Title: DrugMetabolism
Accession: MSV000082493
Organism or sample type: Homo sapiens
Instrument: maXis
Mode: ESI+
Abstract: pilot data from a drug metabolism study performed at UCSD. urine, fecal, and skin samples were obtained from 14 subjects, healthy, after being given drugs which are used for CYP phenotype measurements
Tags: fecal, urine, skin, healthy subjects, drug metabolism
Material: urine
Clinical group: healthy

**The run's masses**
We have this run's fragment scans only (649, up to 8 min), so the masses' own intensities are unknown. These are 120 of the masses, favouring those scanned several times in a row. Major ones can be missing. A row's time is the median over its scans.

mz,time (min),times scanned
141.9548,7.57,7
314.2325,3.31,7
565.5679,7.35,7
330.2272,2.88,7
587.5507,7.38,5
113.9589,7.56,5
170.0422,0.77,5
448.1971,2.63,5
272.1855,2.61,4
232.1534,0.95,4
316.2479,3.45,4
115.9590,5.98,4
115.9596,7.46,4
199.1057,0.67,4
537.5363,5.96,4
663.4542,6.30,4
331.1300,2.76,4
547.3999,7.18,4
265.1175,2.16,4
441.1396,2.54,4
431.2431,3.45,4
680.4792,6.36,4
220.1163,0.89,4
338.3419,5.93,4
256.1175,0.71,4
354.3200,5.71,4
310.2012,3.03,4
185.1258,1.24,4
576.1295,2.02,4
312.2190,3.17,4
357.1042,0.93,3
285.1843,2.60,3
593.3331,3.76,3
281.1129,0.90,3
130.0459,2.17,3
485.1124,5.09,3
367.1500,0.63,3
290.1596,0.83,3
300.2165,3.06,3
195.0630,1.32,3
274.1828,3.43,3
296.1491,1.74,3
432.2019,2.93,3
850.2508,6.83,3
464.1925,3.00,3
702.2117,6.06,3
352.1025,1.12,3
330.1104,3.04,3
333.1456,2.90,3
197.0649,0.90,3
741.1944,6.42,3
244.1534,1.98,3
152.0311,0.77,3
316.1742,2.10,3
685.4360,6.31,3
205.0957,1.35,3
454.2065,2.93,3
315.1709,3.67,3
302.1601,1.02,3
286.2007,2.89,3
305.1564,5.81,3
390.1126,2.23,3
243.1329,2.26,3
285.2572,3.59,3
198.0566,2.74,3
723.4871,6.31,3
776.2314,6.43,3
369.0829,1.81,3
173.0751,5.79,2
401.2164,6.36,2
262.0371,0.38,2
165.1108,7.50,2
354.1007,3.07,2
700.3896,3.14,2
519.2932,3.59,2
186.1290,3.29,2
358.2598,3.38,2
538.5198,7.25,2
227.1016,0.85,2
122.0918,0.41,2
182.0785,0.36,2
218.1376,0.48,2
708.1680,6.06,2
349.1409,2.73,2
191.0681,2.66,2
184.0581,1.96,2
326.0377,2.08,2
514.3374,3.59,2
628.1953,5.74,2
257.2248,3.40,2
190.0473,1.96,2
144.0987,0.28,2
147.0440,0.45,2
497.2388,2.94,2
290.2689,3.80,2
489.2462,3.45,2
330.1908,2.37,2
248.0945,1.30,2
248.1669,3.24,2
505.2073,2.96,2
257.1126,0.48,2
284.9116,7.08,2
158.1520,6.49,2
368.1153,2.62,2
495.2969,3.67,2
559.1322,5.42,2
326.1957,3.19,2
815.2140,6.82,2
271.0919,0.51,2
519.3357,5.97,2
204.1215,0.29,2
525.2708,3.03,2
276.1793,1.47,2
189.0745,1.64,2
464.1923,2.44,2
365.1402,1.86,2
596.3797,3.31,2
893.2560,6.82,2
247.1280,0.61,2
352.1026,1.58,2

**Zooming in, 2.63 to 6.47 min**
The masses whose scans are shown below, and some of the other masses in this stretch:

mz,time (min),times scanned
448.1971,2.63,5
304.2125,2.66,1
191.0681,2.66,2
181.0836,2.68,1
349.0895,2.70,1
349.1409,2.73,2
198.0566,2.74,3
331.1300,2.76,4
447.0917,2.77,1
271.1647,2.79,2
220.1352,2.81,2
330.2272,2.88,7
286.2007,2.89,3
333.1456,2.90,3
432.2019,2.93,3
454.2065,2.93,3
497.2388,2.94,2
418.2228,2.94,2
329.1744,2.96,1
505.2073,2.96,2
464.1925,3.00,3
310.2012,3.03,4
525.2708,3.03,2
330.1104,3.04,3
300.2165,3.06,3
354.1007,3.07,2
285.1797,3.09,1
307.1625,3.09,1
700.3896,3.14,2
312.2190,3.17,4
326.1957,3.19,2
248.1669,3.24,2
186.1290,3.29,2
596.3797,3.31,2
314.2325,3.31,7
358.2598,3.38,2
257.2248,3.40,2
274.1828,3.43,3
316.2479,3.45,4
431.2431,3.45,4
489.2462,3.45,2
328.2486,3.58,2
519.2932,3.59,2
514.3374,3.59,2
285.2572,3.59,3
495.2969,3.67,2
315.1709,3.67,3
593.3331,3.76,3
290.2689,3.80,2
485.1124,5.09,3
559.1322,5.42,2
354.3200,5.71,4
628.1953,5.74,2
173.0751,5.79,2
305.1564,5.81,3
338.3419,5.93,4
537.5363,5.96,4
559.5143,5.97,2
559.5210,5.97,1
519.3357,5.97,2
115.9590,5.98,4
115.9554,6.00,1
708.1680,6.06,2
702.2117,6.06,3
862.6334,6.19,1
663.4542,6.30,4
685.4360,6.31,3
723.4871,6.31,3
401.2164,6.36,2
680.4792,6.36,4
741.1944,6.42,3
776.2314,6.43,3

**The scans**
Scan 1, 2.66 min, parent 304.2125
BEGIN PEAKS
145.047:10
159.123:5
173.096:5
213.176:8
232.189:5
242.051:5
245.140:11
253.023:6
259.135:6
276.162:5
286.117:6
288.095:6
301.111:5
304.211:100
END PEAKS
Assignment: Ion formula probably C15H30NO5+. This scan alone may not settle the call.

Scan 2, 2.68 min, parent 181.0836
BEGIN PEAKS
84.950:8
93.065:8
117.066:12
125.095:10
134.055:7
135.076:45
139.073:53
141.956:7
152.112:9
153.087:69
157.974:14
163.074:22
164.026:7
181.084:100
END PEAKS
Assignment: Mass differences fit CO to 153.087, C2H2O to 139.073, CH2O2 + H2O to 117.066. Formula: undetermined. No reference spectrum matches.

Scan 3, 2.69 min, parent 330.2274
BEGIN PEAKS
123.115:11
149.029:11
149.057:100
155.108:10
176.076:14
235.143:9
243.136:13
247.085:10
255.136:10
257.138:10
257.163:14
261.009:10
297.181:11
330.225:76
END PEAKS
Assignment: Ion formula probably C17H32NO5+. This scan alone may not settle the call. Some main peaks are unassigned, so the spectrum may be mixed.

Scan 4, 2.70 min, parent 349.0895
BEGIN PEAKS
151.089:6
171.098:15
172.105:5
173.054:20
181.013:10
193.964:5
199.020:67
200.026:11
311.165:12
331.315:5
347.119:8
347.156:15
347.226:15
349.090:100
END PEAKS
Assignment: Ion formula probably C15H18NaO8+.

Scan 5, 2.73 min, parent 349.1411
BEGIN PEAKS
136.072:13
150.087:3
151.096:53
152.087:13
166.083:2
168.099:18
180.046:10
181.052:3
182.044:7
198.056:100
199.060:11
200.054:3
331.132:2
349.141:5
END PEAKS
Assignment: Ion formula probably C20H22NaO4+. Another ion of the same compound would help confirm this. Some main peaks are unassigned, so the spectrum may be mixed.

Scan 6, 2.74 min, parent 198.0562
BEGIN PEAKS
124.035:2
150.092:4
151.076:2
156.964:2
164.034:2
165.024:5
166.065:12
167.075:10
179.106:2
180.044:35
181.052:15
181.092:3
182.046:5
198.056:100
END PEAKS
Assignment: Ion formula C9H12NO2S+; adduct and structure open. This scan alone may not settle the call.

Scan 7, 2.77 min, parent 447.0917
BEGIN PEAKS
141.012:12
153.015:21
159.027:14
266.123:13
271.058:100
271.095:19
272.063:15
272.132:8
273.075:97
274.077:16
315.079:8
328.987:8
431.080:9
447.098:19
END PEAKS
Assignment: Ion formula probably C21H19O11+.
Possible structures for C21H18O11 [M+H]+ (probability):
- O=C(O)C1OC(Oc2ccc(-c3coc4cc(O)cc(O)c4c3=O)cc2)C(O)C(O)C1O (7%)
- O=C(Oc1cc(O)c2c(=O)c(-c3ccc(O)cc3)coc2c1)C1OC(O)C(O)C(O)C1O (4%)
- none of these (89%)
Peak formulas, by exact mass:
- m/z 159.027 C6H7O5+
- m/z 271.058 C15H11O5+
- m/z 271.095 C16H15O4+
- m/z 273.075 C15H13O5+

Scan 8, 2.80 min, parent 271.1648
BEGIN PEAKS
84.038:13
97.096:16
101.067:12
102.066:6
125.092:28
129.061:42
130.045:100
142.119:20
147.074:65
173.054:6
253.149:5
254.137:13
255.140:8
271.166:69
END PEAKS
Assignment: Ion formula C13H23N2O4+; adduct and structure open. This scan alone may not settle the call.

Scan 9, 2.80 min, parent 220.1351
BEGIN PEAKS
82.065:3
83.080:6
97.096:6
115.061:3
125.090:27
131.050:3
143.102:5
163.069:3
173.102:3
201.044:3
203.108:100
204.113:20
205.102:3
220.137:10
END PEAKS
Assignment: Ion formula probably C10H22NO2S+. Another ion of the same compound would help confirm this.
Peak formulas, by exact mass:
- m/z 203.108 C10H19O2S+ (NH3 lost)
- m/z 220.137 C10H22NO2S+ (precursor)

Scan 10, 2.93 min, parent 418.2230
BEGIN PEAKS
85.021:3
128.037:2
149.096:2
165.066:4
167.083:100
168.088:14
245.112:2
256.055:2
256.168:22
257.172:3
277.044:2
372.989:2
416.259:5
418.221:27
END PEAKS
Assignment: Ion formula probably C23H32NO6+. This scan alone may not settle the call. Some main peaks are unassigned, so the spectrum may be mixed.

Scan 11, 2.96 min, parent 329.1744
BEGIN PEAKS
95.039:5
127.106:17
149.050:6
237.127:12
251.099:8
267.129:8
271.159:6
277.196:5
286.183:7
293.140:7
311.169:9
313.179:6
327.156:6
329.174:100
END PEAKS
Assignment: Ion formula probably C20H25O4+. May be an in-source fragment.

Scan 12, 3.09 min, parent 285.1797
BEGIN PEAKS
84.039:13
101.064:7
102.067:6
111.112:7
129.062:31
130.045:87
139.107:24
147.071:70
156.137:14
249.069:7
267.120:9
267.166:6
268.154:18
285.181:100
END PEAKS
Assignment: Ion C14H25N2O4+, likely [M+H]+ of C14H24N2O4; structure open. Some main peaks are unassigned, so the spectrum may be mixed.

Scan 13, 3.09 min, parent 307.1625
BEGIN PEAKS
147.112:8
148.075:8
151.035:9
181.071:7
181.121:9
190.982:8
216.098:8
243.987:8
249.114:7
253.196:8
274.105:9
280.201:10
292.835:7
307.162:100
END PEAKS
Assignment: Appears at about the same time as scan 12, and the two masses fit one molecule, C14H24N2O4, as [M+H]+ there and [M+Na]+ here. That would make the ion C14H24N2NaO4+.

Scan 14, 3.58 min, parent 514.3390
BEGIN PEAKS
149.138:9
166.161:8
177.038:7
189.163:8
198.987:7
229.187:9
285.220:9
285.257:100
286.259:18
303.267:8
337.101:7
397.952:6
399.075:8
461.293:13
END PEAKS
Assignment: Ion C27H48NO8+, likely [M+NH4]+ of C27H44O8; structure open.
Possible structures for C27H44O8 [M+NH4]+ (probability):
- Pregnanediol glucuronide, CC(O)C1CCC2C3CCC4CC(OC5OC(C(=O)O)C(O)C(O)C5O)CCC4(C)C3CCC12C (46%)
- CC1CC2CC(OC3OC(C(=O)O)C(O)C(O)C3O)CCC2(C)C2CCC3(C)C(CCC3(C)O)C12 (7%)
- CC(O)C1CCC2C3CCC4CC(OC5C(O)OC(C(=O)O)C(O)C5O)CCC4(C)C3CCC12C (7%)
- none of these (40%)
Peak formulas, by exact mass:
- m/z 177.038 C6H9O6+
- m/z 189.163 C14H21+
- m/z 285.257 C21H33+
- m/z 303.267 C21H35O+
- m/z 461.293 C27H41O6+ (2 H2O + NH3 lost)

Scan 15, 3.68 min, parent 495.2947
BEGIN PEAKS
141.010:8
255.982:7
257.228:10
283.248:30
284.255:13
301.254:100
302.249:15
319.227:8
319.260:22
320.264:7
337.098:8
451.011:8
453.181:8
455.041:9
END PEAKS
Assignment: Ion formula probably C27H43O8+.
Peak formulas, by exact mass:
- m/z 257.228 C19H29+
- m/z 301.254 C21H33O+
- m/z 319.227 C20H31O3+
- m/z 319.260 C21H35O2+

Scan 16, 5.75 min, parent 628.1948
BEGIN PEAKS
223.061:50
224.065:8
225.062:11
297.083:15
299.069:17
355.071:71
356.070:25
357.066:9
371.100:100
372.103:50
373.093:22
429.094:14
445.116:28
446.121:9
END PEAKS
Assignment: Likely siloxane background ion.

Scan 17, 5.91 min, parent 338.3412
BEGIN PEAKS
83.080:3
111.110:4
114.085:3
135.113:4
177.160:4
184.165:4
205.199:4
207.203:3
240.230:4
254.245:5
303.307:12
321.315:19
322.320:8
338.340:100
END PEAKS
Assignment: A weak lead: FA 22:1 amide, C22H43NO, [M+H]+.

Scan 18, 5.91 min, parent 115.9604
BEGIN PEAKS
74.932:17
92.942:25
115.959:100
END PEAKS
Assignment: Likely inorganic or metal-containing ion. This scan alone may not settle the call.

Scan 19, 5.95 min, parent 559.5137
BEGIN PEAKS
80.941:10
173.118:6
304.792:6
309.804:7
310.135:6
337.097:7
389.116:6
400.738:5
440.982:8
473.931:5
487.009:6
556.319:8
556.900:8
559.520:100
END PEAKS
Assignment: Ion formula probably C34H68N2NaO2+. Another ion of the same compound would help confirm this.

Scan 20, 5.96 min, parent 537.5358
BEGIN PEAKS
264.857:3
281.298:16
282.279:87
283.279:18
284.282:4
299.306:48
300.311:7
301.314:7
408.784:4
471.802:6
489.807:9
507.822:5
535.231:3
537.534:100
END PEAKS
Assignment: [M+H]+ of C34H68N2O2; a weak lead is N-[2-(hexadecanoylamino)ethyl]hexadecanamide, CCCCCCCCCCCCCCCC(=O)NCCNC(=O)CCCCCCCCCCCCCCC or something close to it. Class: Fatty Acyls. This scan alone may not settle the call.
Peak formulas, by exact mass:
- m/z 282.279 C18H36NO+
- m/z 299.306 C18H39N2O+
- m/z 537.534 C34H69N2O2+ (precursor)

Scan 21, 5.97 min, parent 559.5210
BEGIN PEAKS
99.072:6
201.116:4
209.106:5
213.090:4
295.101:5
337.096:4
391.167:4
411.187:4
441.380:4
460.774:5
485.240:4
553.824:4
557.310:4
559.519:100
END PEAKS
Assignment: Elutes with scan 20, and together they fit one molecule, C34H68N2O2, as [M+H]+ there and [M+Na]+ here. That would make the ion C34H68N2NaO2+.

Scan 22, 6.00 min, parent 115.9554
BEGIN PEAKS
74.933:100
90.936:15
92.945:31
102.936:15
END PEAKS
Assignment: Likely inorganic or metal-containing ion.

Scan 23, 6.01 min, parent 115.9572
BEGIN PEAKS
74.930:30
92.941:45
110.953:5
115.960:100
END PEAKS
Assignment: Likely inorganic or metal-containing ion.

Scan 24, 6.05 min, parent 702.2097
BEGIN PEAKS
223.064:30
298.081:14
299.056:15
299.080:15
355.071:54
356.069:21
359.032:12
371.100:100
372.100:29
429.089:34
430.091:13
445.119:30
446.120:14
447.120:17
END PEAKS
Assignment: Likely siloxane background ion.

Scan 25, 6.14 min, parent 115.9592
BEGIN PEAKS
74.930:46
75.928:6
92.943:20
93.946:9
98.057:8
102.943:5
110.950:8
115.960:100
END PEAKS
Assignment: Likely inorganic or metal-containing ion.

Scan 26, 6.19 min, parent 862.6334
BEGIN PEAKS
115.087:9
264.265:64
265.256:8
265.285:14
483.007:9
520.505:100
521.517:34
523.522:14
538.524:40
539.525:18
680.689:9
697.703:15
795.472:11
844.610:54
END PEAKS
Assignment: Ion C46H88NO13+, likely [M+H]+ of C46H87NO13; structure open. This scan alone may not settle the call.
Peak formulas, by exact mass:
- m/z 264.265 C18H34N+
- m/z 265.285 C19H37+
- m/z 520.505 C34H66NO2+
- m/z 844.610 C46H86NO12+ (H2O lost)

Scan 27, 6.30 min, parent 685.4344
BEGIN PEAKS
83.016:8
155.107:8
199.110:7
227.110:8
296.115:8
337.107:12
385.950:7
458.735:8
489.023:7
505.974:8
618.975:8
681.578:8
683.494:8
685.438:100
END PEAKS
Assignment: Ion formula C42H63NaO4P+; adduct and structure open. Another ion of the same compound would help confirm this.

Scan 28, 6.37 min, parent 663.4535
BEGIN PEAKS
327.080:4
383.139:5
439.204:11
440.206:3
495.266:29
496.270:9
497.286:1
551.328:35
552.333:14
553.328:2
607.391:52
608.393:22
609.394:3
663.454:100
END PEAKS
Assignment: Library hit: Tris(2,4-di-tert-butylphenyl)phosphate; C42H63O4P; [M+H]+; CC(C)(C)c1ccc(OP(=O)(Oc2ccc(C(C)(C)C)cc2C(C)(C)C)Oc2ccc(C(C)(C)C)cc2C(C)(C)C)c(C(C)(C)C)c1. Regioisomers cannot be ruled out by MS2. Compound class: Organic acids and derivatives > Organic phosphoric acids and derivatives.
Peak formulas, by exact mass:
- m/z 383.139 C22H24O4P+
- m/z 439.204 C26H32O4P+
- m/z 495.266 C30H40O4P+
- m/z 551.328 C34H48O4P+
- m/z 607.391 C38H56O4P+ (C4H8 lost)
- m/z 663.454 C42H64O4P+ (precursor)

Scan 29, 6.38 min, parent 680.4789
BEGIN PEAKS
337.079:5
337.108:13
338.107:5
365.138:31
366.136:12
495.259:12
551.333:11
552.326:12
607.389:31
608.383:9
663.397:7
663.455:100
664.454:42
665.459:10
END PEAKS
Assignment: Appears at about the same time as scan 28, and the two masses fit one molecule, C42H63O4P, as [M+H]+ there and [M+NH4]+ here. [M+NH4]+ of C42H63O4P; best candidate, uncertain: Tris(2,4-di-tert-butylphenyl)phosphate, CC(C)(C)c1ccc(OP(=O)(Oc2ccc(C(C)(C)C)cc2C(C)(C)C)Oc2ccc(C(C)(C)C)cc2C(C)(C)C)c(C(C)(C)C)c1.
Possible structures for C42H63O4P [M+NH4]+ (probability):
- Tris(2,4-di-tert-butylphenyl)phosphate, CC(C)(C)c1ccc(OP(=O)(Oc2ccc(C(C)(C)C)cc2C(C)(C)C)Oc2ccc(C(C)(C)C)cc2C(C)(C)C)c(C(C)(C)C)c1 (62%)
- none of these (38%)
Peak formulas, by exact mass:
- m/z 495.259 C30H40O4P+
- m/z 552.326 C33H47NO4P+
- m/z 607.389 C38H56O4P+ (C4H11N lost)
- m/z 608.383 C37H55NO4P+ (C5H12 lost)
- m/z 663.455 C42H64O4P+ (NH3 lost)

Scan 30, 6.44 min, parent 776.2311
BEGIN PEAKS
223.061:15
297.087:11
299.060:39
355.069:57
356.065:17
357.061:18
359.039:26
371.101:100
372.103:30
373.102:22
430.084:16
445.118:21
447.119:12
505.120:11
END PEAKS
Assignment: Likely siloxane background ion. This scan alone may not settle the call.

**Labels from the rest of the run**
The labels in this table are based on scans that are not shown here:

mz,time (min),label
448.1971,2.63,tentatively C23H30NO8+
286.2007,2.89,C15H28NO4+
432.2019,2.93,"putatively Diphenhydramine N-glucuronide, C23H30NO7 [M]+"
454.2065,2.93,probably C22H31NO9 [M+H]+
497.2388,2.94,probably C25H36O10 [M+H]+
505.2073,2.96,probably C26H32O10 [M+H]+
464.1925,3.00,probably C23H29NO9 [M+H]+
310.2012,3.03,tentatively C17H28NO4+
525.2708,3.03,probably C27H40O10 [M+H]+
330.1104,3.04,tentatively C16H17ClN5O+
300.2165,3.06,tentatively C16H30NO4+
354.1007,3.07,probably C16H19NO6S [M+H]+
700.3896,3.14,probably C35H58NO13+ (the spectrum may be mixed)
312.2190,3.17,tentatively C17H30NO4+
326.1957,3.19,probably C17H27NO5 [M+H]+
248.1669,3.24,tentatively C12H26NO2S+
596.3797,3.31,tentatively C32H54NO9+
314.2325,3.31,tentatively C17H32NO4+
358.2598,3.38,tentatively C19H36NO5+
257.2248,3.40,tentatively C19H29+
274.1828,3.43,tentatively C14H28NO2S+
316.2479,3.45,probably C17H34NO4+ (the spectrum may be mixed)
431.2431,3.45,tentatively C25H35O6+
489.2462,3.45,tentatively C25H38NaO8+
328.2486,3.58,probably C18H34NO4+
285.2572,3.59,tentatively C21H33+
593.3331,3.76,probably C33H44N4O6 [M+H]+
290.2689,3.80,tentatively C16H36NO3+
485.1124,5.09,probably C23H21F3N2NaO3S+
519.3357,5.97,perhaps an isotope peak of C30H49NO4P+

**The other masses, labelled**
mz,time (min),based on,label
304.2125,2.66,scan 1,tentatively C15H30NO5+
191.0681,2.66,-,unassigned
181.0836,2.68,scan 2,unassigned
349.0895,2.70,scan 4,tentatively C15H18NaO8+
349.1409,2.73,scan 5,tentatively C20H22NaO4+ (the spectrum may be mixed)
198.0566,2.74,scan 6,probably C9H12NO2S+
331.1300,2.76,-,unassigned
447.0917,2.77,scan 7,tentatively C21H19O11+
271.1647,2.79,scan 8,probably C13H23N2O4+
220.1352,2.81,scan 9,tentatively C10H22NO2S+
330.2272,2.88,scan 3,tentatively C17H32NO5+ (the spectrum may be mixed)
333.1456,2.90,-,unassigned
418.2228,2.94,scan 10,tentatively C23H32NO6+ (the spectrum may be mixed)
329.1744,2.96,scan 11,tentatively C20H25O4+
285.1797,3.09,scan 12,probably C14H24N2O4 [M+H]+ (the spectrum may be mixed)
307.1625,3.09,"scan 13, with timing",probably [M+Na]+ of the molecule that gives 285.1797 (C14H24N2O4)
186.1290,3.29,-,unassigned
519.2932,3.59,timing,probably [M+Na]+ of the molecule that gives 514.3374 (C27H44O8)
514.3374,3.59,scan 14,probably C27H44O8 [M+NH4]+
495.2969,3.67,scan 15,tentatively C27H43O8+
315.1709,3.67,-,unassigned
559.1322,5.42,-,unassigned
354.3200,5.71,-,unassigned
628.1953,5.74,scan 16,probably a siloxane background ion
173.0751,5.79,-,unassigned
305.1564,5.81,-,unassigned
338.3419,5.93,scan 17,"tentatively FA 22:1 amide, C22H43NO [M+H]+, usually a lab contaminant"
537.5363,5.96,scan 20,"tentatively N-[2-(hexadecanoylamino)ethyl]hexadecanamide or an isomer, C34H68N2O2 [M+H]+, usually a lab contaminant"
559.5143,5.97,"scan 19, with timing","probably [M+Na]+ of the molecule that gives 537.5363 (tentatively N-[2-(hexadecanoylamino)ethyl]hexadecanamide or an isomer), usually a lab contaminant"
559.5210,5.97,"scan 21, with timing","probably [M+Na]+ of the molecule that gives 537.5363 (tentatively N-[2-(hexadecanoylamino)ethyl]hexadecanamide or an isomer), usually a lab contaminant"
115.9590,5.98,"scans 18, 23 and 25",probably an inorganic or metal-containing ion
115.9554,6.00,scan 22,probably an inorganic or metal-containing ion
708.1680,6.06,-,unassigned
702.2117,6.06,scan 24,probably a siloxane background ion
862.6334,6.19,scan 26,probably C46H87NO13 [M+H]+
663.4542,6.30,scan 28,"putatively Tris(2,4-di-tert-butylphenyl)phosphate, C42H63O4P [M+H]+, usually a lab contaminant"
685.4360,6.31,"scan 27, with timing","probably [M+Na]+ of the molecule that gives 663.4542 (putatively Tris(2,4-di-tert-butylphenyl)phosphate), usually a lab contaminant"
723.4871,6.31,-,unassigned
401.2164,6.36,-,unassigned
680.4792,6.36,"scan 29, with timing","probably [M+NH4]+ of the molecule that gives 663.4542 (putatively Tris(2,4-di-tert-butylphenyl)phosphate), usually a lab contaminant"
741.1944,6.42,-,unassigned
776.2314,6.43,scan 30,probably a siloxane background ion

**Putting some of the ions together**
- At 3.09 min, 2 masses probably come from one molecule, C14H24N2O4: 285.1797 [M+H]+ and 307.1625 [M+Na]+.
- At 3.59 min, 2 masses probably come from one molecule, C27H44O8: 514.3374 [M+NH4]+ and 519.2932 [M+Na]+.
- At 5.96 min, 3 masses probably come from one molecule, tentatively N-[2-(hexadecanoylamino)ethyl]hexadecanamide or an isomer (C34H68N2O2), usually a lab contaminant: 537.5363 [M+H]+, 559.5143 [M+Na]+ and 559.5210 [M+Na]+.
- At 6.30 min, 3 masses probably come from one molecule, putatively Tris(2,4-di-tert-butylphenyl)phosphate (C42H63O4P), usually a lab contaminant: 663.4542 [M+H]+, 685.4360 [M+Na]+ and 680.4792 [M+NH4]+.